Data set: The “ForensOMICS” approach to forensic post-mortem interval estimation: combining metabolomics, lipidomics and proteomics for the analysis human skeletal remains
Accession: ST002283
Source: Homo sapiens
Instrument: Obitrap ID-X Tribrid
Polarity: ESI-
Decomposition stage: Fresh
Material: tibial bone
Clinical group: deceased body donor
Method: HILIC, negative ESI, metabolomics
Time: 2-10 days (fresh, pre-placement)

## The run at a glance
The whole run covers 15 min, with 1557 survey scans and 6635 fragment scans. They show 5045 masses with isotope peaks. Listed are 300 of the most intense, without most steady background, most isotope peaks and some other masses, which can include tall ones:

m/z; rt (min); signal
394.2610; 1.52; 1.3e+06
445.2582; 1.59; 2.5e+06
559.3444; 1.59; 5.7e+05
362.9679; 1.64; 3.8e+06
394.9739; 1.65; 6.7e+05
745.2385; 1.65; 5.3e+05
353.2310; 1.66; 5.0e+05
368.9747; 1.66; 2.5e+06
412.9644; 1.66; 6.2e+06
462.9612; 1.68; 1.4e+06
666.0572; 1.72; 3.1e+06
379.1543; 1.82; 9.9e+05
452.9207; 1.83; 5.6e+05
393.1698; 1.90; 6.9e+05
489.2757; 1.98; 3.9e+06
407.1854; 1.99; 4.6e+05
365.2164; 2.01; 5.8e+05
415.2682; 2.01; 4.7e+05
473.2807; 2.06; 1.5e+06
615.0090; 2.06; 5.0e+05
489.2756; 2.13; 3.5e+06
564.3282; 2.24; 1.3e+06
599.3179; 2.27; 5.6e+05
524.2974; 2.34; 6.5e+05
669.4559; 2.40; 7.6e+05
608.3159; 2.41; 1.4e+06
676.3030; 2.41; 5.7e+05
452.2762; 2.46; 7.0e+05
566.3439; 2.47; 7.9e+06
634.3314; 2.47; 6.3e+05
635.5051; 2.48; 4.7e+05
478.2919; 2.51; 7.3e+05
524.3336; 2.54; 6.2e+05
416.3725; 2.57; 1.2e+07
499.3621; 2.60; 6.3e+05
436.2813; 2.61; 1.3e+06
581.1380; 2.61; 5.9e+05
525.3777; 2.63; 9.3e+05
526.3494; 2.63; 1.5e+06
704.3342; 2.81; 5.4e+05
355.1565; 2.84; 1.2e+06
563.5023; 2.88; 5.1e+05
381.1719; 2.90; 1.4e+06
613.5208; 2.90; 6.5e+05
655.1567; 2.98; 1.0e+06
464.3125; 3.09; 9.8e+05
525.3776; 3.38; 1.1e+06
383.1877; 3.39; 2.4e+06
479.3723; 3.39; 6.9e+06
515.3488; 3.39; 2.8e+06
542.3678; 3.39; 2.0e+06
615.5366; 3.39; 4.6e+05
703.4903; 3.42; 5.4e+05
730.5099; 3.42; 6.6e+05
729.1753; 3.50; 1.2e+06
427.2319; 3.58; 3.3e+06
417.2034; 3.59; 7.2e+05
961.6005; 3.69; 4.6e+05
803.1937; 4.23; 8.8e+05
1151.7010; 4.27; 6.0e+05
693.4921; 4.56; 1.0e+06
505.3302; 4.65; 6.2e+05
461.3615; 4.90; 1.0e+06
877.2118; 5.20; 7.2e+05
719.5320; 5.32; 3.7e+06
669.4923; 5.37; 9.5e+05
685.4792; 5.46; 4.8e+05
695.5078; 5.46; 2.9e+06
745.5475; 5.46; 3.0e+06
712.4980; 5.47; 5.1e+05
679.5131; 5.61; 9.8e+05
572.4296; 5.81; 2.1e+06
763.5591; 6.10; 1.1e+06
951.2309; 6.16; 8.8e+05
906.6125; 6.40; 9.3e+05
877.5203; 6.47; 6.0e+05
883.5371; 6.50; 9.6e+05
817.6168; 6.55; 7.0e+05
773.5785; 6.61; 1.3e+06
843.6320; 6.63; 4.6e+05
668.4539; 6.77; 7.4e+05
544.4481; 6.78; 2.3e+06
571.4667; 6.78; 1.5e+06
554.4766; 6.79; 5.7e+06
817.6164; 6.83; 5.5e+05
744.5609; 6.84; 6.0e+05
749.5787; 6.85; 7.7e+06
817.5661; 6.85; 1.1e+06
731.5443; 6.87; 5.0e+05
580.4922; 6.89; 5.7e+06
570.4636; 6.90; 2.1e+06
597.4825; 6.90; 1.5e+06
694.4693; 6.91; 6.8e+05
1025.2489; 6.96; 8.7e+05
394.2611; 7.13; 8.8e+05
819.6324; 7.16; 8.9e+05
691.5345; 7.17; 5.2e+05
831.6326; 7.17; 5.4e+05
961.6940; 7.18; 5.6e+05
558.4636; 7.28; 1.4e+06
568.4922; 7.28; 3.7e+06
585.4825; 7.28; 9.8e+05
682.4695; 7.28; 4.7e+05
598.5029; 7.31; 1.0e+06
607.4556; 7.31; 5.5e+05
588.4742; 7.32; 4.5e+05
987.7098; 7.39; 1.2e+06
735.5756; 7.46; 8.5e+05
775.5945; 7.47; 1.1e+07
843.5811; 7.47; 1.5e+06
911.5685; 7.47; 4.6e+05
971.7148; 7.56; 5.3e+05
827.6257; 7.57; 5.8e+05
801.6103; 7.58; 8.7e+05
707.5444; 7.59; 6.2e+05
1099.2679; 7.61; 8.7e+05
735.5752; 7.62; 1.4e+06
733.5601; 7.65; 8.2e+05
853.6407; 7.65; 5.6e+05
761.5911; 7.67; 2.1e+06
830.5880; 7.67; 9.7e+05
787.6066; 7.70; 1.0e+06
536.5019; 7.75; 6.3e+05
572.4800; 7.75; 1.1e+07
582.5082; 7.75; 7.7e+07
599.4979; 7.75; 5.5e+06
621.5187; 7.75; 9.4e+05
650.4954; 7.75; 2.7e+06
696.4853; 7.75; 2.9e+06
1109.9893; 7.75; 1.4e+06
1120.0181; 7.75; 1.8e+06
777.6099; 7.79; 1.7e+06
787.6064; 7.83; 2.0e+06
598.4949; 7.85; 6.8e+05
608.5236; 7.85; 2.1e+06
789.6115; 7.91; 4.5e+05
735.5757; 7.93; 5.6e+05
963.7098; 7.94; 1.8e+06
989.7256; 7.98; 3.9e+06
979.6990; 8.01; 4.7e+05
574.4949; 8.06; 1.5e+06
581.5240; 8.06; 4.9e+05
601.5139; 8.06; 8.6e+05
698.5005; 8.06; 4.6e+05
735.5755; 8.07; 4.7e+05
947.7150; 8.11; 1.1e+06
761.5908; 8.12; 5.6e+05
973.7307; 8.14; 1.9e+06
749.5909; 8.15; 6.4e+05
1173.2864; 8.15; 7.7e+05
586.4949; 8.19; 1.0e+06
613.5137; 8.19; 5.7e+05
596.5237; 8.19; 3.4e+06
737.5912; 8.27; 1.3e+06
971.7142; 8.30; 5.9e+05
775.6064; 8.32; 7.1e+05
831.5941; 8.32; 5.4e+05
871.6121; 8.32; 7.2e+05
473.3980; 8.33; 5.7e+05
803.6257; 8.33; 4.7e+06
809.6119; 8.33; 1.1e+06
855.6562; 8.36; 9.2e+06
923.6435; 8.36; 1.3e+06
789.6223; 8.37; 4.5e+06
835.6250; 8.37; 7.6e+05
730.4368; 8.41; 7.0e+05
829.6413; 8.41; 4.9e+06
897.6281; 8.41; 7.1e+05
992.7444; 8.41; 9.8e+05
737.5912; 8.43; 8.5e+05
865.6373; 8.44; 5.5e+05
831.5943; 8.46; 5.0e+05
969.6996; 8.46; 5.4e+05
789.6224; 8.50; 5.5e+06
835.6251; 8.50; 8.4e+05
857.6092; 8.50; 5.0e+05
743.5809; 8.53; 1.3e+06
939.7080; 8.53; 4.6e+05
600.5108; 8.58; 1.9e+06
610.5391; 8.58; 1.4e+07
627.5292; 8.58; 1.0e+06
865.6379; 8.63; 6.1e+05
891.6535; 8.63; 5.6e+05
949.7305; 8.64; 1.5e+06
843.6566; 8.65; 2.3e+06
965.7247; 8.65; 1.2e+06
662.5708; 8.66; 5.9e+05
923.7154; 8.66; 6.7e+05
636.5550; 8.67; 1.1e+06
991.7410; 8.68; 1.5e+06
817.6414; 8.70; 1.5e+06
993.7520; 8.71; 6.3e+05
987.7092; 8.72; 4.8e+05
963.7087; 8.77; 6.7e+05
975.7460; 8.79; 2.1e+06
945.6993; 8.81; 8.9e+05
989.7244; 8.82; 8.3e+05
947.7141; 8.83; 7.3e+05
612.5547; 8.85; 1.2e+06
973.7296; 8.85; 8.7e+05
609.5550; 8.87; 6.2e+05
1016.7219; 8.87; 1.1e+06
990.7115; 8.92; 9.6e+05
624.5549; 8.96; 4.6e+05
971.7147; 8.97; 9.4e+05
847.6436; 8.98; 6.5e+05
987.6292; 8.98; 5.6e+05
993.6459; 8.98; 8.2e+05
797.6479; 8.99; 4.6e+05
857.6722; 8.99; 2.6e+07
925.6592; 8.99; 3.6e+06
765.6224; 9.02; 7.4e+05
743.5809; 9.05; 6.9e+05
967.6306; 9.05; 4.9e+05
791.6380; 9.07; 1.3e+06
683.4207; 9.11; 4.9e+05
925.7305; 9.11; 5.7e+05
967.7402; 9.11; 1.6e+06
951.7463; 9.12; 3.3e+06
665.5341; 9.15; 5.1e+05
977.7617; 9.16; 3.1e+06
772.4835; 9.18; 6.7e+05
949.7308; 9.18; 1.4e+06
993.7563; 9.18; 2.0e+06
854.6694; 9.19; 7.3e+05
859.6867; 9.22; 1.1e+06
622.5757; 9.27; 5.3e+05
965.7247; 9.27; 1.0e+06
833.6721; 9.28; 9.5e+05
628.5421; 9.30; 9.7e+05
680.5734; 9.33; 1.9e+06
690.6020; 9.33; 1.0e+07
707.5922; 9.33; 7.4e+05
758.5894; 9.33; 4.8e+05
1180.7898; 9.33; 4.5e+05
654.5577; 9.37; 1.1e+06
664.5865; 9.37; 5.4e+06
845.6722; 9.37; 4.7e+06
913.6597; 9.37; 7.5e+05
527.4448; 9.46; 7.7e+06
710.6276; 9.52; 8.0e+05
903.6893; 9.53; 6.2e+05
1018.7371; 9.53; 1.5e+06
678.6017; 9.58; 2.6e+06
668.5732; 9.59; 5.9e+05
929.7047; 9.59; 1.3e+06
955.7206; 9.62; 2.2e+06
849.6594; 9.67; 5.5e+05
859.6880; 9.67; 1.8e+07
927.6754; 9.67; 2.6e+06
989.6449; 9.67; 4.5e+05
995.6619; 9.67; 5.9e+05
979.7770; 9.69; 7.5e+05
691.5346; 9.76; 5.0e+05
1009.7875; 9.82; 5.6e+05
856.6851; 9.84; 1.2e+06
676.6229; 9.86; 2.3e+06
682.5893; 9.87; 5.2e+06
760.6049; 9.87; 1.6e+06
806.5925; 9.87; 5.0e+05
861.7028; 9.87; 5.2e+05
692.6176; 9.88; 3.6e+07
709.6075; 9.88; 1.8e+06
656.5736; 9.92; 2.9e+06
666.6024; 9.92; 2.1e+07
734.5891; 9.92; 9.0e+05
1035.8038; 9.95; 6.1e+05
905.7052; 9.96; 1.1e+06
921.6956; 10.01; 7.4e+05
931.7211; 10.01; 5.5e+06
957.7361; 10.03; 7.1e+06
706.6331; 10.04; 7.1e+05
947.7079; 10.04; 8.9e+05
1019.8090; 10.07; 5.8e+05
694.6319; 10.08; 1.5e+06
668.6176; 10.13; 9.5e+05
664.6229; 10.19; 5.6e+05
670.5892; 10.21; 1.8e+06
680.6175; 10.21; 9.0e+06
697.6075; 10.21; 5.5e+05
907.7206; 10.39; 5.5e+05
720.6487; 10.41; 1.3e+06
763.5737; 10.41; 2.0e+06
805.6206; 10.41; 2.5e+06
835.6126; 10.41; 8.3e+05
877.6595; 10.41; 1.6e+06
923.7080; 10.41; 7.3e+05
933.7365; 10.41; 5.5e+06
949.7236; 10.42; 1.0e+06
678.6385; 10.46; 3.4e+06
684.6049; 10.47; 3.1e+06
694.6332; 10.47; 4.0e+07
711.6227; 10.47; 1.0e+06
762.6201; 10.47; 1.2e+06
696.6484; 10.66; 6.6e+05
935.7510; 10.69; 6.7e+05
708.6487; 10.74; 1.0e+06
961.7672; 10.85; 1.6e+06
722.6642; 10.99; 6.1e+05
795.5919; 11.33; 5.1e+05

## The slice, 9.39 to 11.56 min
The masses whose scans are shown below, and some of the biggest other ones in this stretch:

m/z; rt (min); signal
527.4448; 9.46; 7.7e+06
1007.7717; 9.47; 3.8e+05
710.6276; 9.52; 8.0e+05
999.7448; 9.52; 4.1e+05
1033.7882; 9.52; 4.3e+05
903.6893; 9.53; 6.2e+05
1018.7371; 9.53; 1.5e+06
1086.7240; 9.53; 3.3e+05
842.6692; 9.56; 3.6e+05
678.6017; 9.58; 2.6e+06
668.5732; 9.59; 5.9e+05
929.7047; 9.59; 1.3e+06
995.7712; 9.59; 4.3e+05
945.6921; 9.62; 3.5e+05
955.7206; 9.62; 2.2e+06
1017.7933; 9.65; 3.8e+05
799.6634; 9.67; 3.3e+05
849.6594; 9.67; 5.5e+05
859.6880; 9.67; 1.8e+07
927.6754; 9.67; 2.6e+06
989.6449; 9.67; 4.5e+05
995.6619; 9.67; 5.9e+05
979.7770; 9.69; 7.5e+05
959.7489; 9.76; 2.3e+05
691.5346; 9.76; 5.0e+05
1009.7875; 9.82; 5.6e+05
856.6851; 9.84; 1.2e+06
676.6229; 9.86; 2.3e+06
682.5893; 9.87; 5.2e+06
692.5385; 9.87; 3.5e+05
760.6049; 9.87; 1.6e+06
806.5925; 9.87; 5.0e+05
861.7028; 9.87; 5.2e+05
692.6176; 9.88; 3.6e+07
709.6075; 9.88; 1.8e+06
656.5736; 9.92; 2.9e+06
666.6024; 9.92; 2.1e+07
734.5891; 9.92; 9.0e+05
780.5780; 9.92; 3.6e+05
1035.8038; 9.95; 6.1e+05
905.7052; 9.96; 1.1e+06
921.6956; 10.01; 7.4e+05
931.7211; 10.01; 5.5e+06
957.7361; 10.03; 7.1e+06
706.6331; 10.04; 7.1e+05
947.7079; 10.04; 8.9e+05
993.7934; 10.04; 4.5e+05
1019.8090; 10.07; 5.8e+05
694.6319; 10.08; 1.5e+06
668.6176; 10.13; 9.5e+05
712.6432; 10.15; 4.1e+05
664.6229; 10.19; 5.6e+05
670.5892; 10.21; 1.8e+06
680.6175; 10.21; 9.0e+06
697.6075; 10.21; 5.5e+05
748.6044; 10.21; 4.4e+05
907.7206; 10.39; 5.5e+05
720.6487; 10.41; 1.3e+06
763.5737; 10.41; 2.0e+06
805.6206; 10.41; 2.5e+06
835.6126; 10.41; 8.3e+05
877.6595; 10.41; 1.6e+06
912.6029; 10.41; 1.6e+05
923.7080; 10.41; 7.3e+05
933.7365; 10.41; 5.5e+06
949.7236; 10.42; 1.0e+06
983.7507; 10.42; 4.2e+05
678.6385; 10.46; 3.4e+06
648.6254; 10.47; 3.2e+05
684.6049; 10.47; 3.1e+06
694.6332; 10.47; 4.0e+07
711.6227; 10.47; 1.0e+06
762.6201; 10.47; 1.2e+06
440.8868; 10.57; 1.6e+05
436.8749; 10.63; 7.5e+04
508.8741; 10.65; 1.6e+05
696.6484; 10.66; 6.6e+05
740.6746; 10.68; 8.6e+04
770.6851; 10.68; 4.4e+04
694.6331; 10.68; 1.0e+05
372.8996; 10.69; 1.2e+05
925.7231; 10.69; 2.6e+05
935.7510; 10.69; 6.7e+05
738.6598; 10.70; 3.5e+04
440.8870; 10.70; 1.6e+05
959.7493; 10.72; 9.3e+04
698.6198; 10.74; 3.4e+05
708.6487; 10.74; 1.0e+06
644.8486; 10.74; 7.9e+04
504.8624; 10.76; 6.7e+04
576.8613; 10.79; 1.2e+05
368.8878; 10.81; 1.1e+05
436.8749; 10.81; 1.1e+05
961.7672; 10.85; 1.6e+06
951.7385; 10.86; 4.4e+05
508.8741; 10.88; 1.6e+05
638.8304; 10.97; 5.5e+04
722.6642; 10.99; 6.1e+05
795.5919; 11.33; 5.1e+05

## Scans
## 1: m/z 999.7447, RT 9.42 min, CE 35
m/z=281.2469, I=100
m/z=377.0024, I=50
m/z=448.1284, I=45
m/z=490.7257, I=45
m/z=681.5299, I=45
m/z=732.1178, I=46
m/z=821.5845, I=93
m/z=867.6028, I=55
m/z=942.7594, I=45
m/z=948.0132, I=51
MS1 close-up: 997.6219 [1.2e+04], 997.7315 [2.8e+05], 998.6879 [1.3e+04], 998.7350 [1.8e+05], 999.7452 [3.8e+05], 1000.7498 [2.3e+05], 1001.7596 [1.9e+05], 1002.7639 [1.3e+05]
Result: Best ion formula, uncertain: C65H100NaO6-. This ion alone may not settle the call. Some main peaks are unassigned, so the spectrum may be mixed.

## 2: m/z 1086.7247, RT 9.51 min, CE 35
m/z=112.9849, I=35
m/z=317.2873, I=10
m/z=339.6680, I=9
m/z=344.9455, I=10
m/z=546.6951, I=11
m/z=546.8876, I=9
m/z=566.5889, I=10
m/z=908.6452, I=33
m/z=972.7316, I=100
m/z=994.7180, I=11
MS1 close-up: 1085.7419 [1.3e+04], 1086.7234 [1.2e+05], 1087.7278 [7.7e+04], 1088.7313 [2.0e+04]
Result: Composition C56H105NNaO17-; not identified further. This ion alone may not settle the call.
Peaks: 908.6452 C49H91NNaO12-; 112.9849 C2H2NaO4-

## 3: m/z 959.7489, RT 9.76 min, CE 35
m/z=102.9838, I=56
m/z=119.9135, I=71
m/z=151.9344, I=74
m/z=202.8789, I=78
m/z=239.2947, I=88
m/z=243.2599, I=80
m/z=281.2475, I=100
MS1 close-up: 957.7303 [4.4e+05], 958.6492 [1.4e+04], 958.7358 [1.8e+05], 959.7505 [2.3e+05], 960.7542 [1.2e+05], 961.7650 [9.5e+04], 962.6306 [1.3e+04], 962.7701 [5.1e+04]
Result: Best ion formula, uncertain: C65H99O5-. This ion alone may not settle the call. Some main peaks are unassigned, so the spectrum may be mixed.

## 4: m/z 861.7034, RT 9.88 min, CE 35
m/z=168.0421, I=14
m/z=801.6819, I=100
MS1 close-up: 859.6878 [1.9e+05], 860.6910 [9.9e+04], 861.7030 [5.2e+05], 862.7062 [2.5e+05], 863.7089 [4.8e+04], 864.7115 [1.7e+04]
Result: [M+HCOO]- of SM 42:0;O2, C47H97N2O6P.
Peaks: 801.6819 C46H94N2O6P- (loss of C2H4O2); 168.0421 C4H11NO4P-

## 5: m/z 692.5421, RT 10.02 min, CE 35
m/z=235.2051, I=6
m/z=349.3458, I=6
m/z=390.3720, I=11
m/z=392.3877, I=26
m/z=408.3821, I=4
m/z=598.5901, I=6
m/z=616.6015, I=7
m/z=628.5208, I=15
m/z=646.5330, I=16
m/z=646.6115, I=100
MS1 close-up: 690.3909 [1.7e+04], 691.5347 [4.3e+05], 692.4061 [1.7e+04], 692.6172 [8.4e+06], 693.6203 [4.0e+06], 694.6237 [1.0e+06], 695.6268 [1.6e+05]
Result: Reads as inorganic or metal-containing ion. A better scan would help confirm this. The spectrum may be mixed.

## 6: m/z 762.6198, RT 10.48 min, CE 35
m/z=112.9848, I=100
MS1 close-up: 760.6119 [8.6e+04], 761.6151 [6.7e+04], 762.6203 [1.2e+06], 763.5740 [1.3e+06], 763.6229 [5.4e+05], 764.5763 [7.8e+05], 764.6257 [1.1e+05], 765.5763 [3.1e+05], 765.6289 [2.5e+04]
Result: Tentatively the lipid Cer 42:1;O2 (C42H83NO3, [M+CF3COO]-). This ion alone may not settle the call.
Peaks: 112.9848 C2F3O2-

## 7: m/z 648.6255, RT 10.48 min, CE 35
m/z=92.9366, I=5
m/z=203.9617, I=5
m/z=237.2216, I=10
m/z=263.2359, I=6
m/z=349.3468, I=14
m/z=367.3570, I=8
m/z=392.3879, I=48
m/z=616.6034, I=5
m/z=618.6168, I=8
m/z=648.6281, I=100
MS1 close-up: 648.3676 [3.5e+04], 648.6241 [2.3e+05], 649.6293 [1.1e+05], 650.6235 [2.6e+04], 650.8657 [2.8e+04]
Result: Appears at about the same time as scan 6, and the two masses fit one molecule, C42H83NO3, as [M+CF3COO]- there and [M-H]- here. Level 3: C42H83NO3 | [M-H]- | Cer 42:1;O2 or isomer.
Peaks: 648.6281 C42H82NO3- precursor; 618.6168 C41H80NO2- (loss of CH2O); 616.6034 C41H78NO2- (loss of CH4O); 392.3879 C26H50NO-; 367.3570 C24H47O2-; 349.3468 C24H45O-; 263.2359 C18H31O-; 237.2216 C16H29O-

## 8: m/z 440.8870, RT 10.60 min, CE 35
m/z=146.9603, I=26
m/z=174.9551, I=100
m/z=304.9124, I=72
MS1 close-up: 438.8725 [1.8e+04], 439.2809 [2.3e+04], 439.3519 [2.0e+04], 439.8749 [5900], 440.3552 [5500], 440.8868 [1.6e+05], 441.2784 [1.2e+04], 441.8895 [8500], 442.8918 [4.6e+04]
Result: Reads as inorganic or metal-containing ion. A better scan would help confirm this.

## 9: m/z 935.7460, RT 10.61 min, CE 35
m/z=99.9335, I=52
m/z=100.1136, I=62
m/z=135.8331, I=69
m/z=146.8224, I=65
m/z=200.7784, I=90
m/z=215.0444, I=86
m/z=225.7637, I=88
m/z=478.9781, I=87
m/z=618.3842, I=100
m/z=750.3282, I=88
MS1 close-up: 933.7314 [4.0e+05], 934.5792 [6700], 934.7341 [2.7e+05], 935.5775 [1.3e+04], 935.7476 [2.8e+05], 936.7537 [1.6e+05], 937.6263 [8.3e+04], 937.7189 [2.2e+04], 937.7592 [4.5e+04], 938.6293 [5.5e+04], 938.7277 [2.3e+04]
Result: Best ion formula, uncertain: C56H103O10-. This ion alone may not settle the call. Some main peaks are unassigned, so the spectrum may be mixed.

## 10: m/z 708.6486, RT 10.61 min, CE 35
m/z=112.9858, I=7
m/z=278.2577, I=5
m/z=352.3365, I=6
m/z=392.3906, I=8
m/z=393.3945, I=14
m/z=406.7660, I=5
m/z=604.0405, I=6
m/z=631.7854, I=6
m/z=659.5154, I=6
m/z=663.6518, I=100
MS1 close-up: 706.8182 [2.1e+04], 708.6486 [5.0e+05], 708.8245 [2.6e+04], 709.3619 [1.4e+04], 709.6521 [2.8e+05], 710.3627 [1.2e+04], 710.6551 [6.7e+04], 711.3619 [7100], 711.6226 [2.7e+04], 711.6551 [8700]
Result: Tentatively the lipid Cer 43:1;O2 (C43H85NO3, [M+HCOO]-). A better scan would help confirm this.
Peaks: 392.3906 C26H50NO-

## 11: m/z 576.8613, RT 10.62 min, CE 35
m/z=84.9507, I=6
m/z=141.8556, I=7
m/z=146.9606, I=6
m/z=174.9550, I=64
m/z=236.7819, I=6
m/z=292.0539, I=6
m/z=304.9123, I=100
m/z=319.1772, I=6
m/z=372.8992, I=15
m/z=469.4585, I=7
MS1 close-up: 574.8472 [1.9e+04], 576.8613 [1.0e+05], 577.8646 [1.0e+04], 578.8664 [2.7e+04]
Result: Reads as inorganic or metal-containing ion.

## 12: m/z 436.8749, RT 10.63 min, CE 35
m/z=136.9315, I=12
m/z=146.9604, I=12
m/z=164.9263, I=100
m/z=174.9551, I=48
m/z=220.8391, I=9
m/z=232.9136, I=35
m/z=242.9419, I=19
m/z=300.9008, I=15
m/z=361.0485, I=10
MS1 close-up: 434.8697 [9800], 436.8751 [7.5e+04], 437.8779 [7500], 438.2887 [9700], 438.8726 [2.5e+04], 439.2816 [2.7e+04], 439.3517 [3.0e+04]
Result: Reads as inorganic or metal-containing ion.

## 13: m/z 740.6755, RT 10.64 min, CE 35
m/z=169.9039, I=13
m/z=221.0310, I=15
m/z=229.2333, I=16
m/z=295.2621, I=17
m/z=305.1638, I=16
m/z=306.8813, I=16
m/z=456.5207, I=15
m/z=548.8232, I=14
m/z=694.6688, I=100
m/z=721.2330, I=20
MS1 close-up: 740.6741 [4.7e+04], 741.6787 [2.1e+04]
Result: Best ion formula, uncertain: C45H90NO6-.

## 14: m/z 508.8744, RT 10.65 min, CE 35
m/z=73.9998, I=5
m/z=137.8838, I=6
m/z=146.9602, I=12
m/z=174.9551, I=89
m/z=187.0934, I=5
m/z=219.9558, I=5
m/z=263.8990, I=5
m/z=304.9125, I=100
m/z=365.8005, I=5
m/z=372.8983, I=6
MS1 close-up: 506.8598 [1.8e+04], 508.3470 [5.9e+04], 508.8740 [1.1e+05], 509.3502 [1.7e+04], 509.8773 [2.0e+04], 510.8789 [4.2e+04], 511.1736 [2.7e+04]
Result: Reads as inorganic or metal-containing ion.

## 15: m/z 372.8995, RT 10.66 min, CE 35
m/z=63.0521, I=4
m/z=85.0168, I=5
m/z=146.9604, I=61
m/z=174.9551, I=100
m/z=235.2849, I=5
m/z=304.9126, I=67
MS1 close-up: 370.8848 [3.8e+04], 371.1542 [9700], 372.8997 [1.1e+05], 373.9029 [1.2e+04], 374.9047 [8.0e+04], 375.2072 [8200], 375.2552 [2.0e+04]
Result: Reads as inorganic or metal-containing ion.

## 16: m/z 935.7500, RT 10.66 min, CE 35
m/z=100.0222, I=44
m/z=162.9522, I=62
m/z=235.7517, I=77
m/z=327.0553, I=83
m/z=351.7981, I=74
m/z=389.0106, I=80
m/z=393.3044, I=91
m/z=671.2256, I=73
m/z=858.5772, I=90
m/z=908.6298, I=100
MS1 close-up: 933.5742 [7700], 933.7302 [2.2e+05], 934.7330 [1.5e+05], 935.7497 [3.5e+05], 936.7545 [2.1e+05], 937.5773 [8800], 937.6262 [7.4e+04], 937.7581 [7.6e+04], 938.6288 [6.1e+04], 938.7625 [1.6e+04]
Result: Best ion formula, uncertain: C56H103O10-. This ion alone may not settle the call. Some main peaks are unassigned, so the spectrum may be mixed.

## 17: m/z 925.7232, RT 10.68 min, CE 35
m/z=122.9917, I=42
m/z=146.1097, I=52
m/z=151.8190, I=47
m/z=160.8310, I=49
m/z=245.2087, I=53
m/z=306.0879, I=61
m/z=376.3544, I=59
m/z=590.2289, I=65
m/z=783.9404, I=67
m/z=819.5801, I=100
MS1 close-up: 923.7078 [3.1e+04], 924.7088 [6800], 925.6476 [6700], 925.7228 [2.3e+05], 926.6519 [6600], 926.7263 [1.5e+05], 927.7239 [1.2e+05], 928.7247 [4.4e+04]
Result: Best ion formula, uncertain: C55H102ClO8-. This ion alone may not settle the call. Some main peaks are unassigned, so the spectrum may be mixed.

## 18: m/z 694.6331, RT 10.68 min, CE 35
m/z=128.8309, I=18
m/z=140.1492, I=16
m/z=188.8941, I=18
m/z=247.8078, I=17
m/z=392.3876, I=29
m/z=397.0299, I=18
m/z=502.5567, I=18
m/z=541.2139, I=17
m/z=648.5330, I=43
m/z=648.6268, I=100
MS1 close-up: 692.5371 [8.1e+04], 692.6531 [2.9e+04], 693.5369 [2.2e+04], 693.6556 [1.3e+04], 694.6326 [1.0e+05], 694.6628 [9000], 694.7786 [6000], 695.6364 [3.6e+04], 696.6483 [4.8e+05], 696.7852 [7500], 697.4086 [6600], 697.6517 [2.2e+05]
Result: Best ion formula, uncertain: C43H84NO5-. Some main peaks are unassigned, so the spectrum may be mixed.

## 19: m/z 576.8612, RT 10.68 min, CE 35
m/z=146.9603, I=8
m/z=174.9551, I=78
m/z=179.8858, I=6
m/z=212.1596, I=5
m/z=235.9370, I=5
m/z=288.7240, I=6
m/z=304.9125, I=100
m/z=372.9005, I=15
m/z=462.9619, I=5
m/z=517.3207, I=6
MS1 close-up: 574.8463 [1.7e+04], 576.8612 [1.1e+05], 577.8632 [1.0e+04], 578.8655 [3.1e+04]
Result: Reads as inorganic or metal-containing ion.

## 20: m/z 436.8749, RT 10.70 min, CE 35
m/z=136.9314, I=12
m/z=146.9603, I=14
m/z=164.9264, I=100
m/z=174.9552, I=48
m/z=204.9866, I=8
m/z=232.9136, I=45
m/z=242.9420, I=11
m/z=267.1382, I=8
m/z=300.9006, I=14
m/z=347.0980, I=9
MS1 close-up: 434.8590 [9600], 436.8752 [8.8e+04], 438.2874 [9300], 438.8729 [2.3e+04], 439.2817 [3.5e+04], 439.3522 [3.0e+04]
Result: Reads as inorganic or metal-containing ion.

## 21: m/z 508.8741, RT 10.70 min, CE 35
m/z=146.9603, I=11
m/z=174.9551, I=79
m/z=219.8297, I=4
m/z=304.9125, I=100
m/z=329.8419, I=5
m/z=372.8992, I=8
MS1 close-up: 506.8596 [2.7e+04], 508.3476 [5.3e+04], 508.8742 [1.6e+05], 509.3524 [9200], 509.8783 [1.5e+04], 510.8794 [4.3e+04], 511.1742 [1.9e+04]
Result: Reads as inorganic or metal-containing ion.

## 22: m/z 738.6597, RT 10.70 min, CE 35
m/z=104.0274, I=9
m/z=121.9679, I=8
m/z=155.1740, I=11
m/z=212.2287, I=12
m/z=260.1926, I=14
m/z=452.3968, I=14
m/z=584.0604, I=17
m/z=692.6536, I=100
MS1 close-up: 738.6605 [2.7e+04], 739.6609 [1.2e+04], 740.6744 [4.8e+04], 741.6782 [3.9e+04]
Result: Best ion formula, uncertain: C45H88NO6-.
Peaks: 692.6536 C44H86NO4- (loss of CH2O2)

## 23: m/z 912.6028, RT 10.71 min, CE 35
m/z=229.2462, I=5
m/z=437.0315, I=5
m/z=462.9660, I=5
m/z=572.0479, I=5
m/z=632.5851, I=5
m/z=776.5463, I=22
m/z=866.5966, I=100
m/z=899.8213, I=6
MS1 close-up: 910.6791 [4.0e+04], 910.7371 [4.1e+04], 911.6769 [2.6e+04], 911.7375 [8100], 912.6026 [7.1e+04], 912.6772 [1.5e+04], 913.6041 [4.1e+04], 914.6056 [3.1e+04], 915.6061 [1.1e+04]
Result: Best ion formula, uncertain: C49H87NO12P-. This ion alone may not settle the call.

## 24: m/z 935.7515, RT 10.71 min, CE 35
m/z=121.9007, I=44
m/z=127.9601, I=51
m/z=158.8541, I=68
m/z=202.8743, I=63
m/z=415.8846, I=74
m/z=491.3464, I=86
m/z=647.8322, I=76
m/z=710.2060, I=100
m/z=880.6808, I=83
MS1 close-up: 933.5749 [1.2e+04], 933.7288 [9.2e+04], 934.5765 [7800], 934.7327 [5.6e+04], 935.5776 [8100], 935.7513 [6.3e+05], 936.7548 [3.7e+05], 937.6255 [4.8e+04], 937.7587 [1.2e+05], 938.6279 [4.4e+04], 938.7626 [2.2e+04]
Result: Best ion formula, uncertain: C56H103O10-. This ion alone may not settle the call. Some main peaks are unassigned, so the spectrum may be mixed.

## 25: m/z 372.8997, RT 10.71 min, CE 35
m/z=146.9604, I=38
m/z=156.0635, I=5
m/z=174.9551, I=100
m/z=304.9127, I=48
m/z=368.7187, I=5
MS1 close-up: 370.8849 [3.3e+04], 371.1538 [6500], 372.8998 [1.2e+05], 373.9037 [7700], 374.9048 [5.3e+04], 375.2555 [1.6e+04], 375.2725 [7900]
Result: Reads as inorganic or metal-containing ion.

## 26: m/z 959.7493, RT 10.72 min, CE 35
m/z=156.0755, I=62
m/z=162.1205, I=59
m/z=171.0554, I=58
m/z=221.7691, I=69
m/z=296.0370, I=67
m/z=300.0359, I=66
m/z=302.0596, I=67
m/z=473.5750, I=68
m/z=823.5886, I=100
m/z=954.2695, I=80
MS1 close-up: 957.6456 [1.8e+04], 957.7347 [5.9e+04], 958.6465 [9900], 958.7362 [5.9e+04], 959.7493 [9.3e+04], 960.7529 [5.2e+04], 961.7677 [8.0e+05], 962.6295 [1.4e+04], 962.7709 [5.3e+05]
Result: Best ion formula, uncertain: C56H102F3O8-. This ion alone may not settle the call. Some main peaks are unassigned, so the spectrum may be mixed.

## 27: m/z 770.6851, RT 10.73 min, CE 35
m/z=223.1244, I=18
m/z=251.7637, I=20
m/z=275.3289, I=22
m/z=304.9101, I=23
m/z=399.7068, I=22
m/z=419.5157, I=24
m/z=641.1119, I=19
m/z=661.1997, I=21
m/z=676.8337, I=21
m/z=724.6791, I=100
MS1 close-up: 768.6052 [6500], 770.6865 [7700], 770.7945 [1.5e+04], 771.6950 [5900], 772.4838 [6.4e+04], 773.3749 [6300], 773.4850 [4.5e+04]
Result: Best ion formula, uncertain: C46H92NO7-. A better scan would help confirm this. Some main peaks are unassigned, so the spectrum may be mixed. The spectrum may be mixed.

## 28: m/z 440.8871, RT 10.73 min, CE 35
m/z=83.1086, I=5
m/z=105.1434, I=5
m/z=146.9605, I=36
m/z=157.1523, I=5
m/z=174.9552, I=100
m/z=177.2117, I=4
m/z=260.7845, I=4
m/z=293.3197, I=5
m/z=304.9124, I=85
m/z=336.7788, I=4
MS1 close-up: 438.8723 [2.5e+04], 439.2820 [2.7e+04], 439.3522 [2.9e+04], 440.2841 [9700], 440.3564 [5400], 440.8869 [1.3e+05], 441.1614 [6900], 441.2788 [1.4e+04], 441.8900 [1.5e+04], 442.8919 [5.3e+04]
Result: Reads as inorganic or metal-containing ion. A better scan would help confirm this.

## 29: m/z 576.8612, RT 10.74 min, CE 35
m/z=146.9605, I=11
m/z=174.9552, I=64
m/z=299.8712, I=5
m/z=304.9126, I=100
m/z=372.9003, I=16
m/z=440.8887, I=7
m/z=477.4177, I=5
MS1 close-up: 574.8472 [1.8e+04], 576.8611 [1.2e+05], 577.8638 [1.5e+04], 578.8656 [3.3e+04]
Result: Reads as inorganic or metal-containing ion.

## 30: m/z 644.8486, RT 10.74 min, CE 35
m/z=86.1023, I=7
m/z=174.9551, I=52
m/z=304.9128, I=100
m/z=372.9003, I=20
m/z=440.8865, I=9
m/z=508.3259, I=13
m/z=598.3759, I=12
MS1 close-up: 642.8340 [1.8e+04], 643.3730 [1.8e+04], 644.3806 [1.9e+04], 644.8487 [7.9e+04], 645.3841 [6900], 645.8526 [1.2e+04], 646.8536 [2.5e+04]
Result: Reads as inorganic or metal-containing ion.

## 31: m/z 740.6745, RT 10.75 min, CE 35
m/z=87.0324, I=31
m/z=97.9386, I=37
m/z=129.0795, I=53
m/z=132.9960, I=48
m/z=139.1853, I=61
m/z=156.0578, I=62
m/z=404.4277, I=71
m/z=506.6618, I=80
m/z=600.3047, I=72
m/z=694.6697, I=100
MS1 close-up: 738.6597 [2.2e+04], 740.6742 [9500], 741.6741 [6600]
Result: Best ion formula, uncertain: C45H90NO6-.
Peaks: 694.6697 C44H88NO4- (loss of CH2O2); 404.4277 C28H54N-

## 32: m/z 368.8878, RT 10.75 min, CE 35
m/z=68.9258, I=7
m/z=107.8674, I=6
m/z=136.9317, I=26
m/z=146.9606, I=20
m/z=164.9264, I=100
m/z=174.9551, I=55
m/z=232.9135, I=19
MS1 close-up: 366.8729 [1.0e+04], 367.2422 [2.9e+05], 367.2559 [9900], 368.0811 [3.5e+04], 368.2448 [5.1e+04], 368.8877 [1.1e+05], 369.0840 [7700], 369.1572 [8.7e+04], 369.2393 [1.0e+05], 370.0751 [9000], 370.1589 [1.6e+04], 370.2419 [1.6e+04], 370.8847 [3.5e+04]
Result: Reads as inorganic or metal-containing ion. The spectrum may be mixed.

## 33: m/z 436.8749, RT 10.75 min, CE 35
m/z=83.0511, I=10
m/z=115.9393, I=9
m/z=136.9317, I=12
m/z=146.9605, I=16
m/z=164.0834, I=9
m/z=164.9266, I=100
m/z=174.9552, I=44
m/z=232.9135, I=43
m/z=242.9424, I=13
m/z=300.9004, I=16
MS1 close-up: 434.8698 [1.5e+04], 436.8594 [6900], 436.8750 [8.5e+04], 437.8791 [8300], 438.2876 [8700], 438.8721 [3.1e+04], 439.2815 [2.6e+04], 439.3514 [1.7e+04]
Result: Reads as inorganic or metal-containing ion.

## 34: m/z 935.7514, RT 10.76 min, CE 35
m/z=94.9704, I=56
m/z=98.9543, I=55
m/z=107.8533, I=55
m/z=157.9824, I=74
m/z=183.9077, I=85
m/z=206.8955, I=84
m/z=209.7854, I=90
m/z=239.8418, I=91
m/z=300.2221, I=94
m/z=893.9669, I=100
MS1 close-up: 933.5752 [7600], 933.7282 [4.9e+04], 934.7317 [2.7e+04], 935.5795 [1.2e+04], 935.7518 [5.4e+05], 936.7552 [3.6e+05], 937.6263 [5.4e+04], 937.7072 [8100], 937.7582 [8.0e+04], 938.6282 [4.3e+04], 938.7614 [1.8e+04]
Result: Best ion formula, uncertain: C56H103O10-. This ion alone may not settle the call. Some main peaks are unassigned, so the spectrum may be mixed.

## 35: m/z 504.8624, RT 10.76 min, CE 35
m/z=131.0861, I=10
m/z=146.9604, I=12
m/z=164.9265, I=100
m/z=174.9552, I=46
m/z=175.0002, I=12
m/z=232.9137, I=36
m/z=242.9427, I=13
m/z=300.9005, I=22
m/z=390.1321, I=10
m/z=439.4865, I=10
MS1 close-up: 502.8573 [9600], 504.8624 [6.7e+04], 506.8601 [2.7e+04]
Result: Reads as inorganic or metal-containing ion.

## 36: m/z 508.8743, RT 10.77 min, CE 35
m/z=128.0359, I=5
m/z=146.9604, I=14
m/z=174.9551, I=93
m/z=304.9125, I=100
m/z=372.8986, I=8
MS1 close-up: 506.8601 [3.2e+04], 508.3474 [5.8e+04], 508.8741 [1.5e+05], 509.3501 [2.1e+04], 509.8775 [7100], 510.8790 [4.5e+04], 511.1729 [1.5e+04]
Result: Reads as inorganic or metal-containing ion.

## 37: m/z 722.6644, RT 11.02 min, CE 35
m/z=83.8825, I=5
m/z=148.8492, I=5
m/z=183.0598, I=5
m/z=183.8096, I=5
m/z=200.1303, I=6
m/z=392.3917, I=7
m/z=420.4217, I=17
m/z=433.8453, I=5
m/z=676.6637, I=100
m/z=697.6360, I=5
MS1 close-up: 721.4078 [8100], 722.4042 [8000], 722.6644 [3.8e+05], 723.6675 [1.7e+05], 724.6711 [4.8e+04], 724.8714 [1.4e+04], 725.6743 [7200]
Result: Composition C45H88NO5-; not identified further.
Peaks: 676.6637 C44H86NO3- (loss of CH2O2); 420.4217 C28H54NO-; 392.3917 C26H50NO-; 200.1303 C10H18NO3-

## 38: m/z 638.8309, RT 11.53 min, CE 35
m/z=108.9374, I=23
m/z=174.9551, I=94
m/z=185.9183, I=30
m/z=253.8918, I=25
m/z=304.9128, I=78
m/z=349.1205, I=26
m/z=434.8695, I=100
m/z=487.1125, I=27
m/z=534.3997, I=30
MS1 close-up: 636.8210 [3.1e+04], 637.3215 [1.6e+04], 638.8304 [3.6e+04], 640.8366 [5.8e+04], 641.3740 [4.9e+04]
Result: Reads as inorganic or metal-containing ion.

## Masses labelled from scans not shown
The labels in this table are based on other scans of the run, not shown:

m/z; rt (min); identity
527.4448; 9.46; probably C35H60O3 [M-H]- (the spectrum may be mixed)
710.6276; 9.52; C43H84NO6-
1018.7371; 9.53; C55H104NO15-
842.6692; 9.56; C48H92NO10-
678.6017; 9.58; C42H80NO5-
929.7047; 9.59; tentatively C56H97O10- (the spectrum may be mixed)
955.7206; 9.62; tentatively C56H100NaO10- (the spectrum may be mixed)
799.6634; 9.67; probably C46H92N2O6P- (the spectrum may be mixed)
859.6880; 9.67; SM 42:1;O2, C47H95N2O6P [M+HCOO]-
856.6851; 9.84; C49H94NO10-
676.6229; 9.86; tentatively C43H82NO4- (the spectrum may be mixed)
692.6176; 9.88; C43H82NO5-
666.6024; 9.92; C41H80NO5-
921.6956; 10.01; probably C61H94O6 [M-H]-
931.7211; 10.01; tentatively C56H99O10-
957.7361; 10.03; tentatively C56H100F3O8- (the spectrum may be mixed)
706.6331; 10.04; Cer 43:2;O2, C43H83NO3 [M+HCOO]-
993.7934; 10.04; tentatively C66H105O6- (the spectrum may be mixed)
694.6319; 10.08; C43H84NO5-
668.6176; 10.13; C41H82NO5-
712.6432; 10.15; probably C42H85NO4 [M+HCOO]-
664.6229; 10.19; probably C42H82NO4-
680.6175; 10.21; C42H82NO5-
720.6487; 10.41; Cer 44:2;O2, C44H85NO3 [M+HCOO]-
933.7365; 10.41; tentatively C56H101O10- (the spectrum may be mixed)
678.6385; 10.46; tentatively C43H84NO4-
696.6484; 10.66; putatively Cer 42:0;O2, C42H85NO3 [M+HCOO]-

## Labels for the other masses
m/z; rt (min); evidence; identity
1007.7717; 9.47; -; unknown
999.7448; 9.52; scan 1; tentatively C65H100NaO6- (the spectrum may be mixed)
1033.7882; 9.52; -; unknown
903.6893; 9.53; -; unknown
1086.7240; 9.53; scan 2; probably C56H105NNaO17-
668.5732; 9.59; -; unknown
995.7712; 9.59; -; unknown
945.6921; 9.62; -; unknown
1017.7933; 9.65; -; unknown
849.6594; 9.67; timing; probably [M+Cl]- of the molecule that gives 859.6880 (SM 42:1;O2)
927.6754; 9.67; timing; probably [M+HCOO+HCOONa]- of the molecule that gives 859.6880 (SM 42:1;O2)
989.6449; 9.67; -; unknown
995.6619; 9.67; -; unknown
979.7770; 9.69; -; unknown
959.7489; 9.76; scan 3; tentatively C65H99O5- (the spectrum may be mixed)
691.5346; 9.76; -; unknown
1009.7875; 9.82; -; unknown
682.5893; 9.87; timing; probably [M+Cl]- of the molecule that gives 692.6176 (C42H81NO3)
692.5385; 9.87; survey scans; probably an isotope peak of 691.5346
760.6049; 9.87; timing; probably [M+HCOO+HCOONa]- of the molecule that gives 692.6176 (C42H81NO3)
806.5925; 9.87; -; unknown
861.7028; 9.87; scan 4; SM 42:0;O2, C47H97N2O6P [M+HCOO]-
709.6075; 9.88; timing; probably [M+NO3]- of the molecule that gives 692.6176 (C42H81NO3)
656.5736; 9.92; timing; probably [M+Cl]- of the molecule that gives 666.6024 (C40H79NO3)
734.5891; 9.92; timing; probably [M+HCOO+HCOONa]- of the molecule that gives 666.6024 (C40H79NO3)
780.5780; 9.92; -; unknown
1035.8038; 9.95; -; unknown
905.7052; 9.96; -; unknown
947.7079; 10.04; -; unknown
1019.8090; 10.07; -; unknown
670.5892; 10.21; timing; probably [M+Cl]- of the molecule that gives 680.6175 (C41H81NO3)
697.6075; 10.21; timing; probably [M+NO3]- of the molecule that gives 680.6175 (C41H81NO3)
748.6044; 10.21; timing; probably [M+HCOO+HCOONa]- of the molecule that gives 680.6175 (C41H81NO3)
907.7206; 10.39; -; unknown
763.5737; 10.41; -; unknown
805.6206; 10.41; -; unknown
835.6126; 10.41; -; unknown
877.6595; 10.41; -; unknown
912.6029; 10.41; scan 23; tentatively C49H87NO12P-
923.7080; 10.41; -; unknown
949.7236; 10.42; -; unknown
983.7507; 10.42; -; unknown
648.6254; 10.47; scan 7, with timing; probably [M-H]- of the molecule that gives 762.6201 (tentatively Cer 42:1;O2)
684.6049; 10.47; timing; probably [M+Cl]- of the molecule that gives 762.6201 (tentatively Cer 42:1;O2)
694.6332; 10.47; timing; probably [M+HCOO]- of the molecule that gives 762.6201 (tentatively Cer 42:1;O2)
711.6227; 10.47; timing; probably [M+NO3]- of the molecule that gives 762.6201 (tentatively Cer 42:1;O2)
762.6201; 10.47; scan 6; tentatively Cer 42:1;O2, C42H83NO3 [M+CF3COO]-
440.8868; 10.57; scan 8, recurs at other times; probably an inorganic or metal-containing ion (perhaps background, or a peak's tail)
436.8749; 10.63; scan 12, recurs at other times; probably an inorganic or metal-containing ion (perhaps background, or a peak's tail)
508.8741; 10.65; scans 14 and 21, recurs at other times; probably an inorganic or metal-containing ion (perhaps background, or a peak's tail)
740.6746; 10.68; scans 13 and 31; tentatively C45H90NO6-
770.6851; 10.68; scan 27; tentatively C46H92NO7- (the spectrum may be mixed)
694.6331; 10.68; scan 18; tentatively C43H84NO5- (the spectrum may be mixed)
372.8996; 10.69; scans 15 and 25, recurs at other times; probably an inorganic or metal-containing ion (perhaps background, or a peak's tail)
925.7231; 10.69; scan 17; tentatively C55H102ClO8- (the spectrum may be mixed)
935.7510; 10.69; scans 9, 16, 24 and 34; tentatively C56H103O10- (the spectrum may be mixed)
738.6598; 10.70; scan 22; tentatively C45H88NO6-
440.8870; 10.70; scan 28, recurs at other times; probably an inorganic or metal-containing ion (perhaps background, or a peak's tail)
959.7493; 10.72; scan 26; tentatively C56H102F3O8- (the spectrum may be mixed)
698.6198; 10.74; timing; probably [M+Cl]- of the molecule that gives 708.6487 (tentatively Cer 43:1;O2)
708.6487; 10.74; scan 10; tentatively Cer 43:1;O2, C43H85NO3 [M+HCOO]-
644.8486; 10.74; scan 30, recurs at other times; probably an inorganic or metal-containing ion (perhaps background, or a peak's tail)
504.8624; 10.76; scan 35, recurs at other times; probably an inorganic or metal-containing ion (perhaps background, or a peak's tail)
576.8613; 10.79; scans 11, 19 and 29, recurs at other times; probably an inorganic or metal-containing ion (perhaps background, or a peak's tail)
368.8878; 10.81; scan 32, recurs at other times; probably an inorganic or metal-containing ion (perhaps background, or a peak's tail)
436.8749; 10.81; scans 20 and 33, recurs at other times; probably an inorganic or metal-containing ion (perhaps background, or a peak's tail)
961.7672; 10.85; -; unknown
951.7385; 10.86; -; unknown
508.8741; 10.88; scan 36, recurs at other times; probably an inorganic or metal-containing ion (perhaps background, or a peak's tail)
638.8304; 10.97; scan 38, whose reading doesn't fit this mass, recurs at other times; unknown (perhaps background, or a peak's tail)
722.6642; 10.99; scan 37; C45H88NO5-
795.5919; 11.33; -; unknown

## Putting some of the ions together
- At 9.67 min, 3 masses probably come from one molecule, SM 42:1;O2 (C47H95N2O6P): 859.6880 [M+HCOO]-, 849.6594 [M+Cl]- and 927.6754 [M+HCOO+HCOONa]-.
- At 9.88 min, 4 masses probably come from one molecule, C42H81NO3: 692.6176 [M+HCOO]-, 682.5893 [M+Cl]-, 709.6075 [M+NO3]- and 760.6049 [M+HCOO+HCOONa]-.
- At 9.92 min, 3 masses probably come from one molecule, C40H79NO3: 666.6024 [M+HCOO]-, 656.5736 [M+Cl]- and 734.5891 [M+HCOO+HCOONa]-.
- At 10.21 min, 4 masses probably come from one molecule, C41H81NO3: 680.6175 [M+HCOO]-, 670.5892 [M+Cl]-, 697.6075 [M+NO3]- and 748.6044 [M+HCOO+HCOONa]-.
- At 10.47 min, 5 masses probably come from one molecule, tentatively Cer 42:1;O2 (C42H83NO3): 762.6201 [M+CF3COO]-, 648.6254 [M-H]-, 694.6332 [M+HCOO]-, 684.6049 [M+Cl]- and 711.6227 [M+NO3]-.
- At 10.74 min, 2 masses probably come from one molecule, tentatively Cer 43:1;O2 (C43H85NO3): 708.6487 [M+HCOO]- and 698.6198 [M+Cl]-.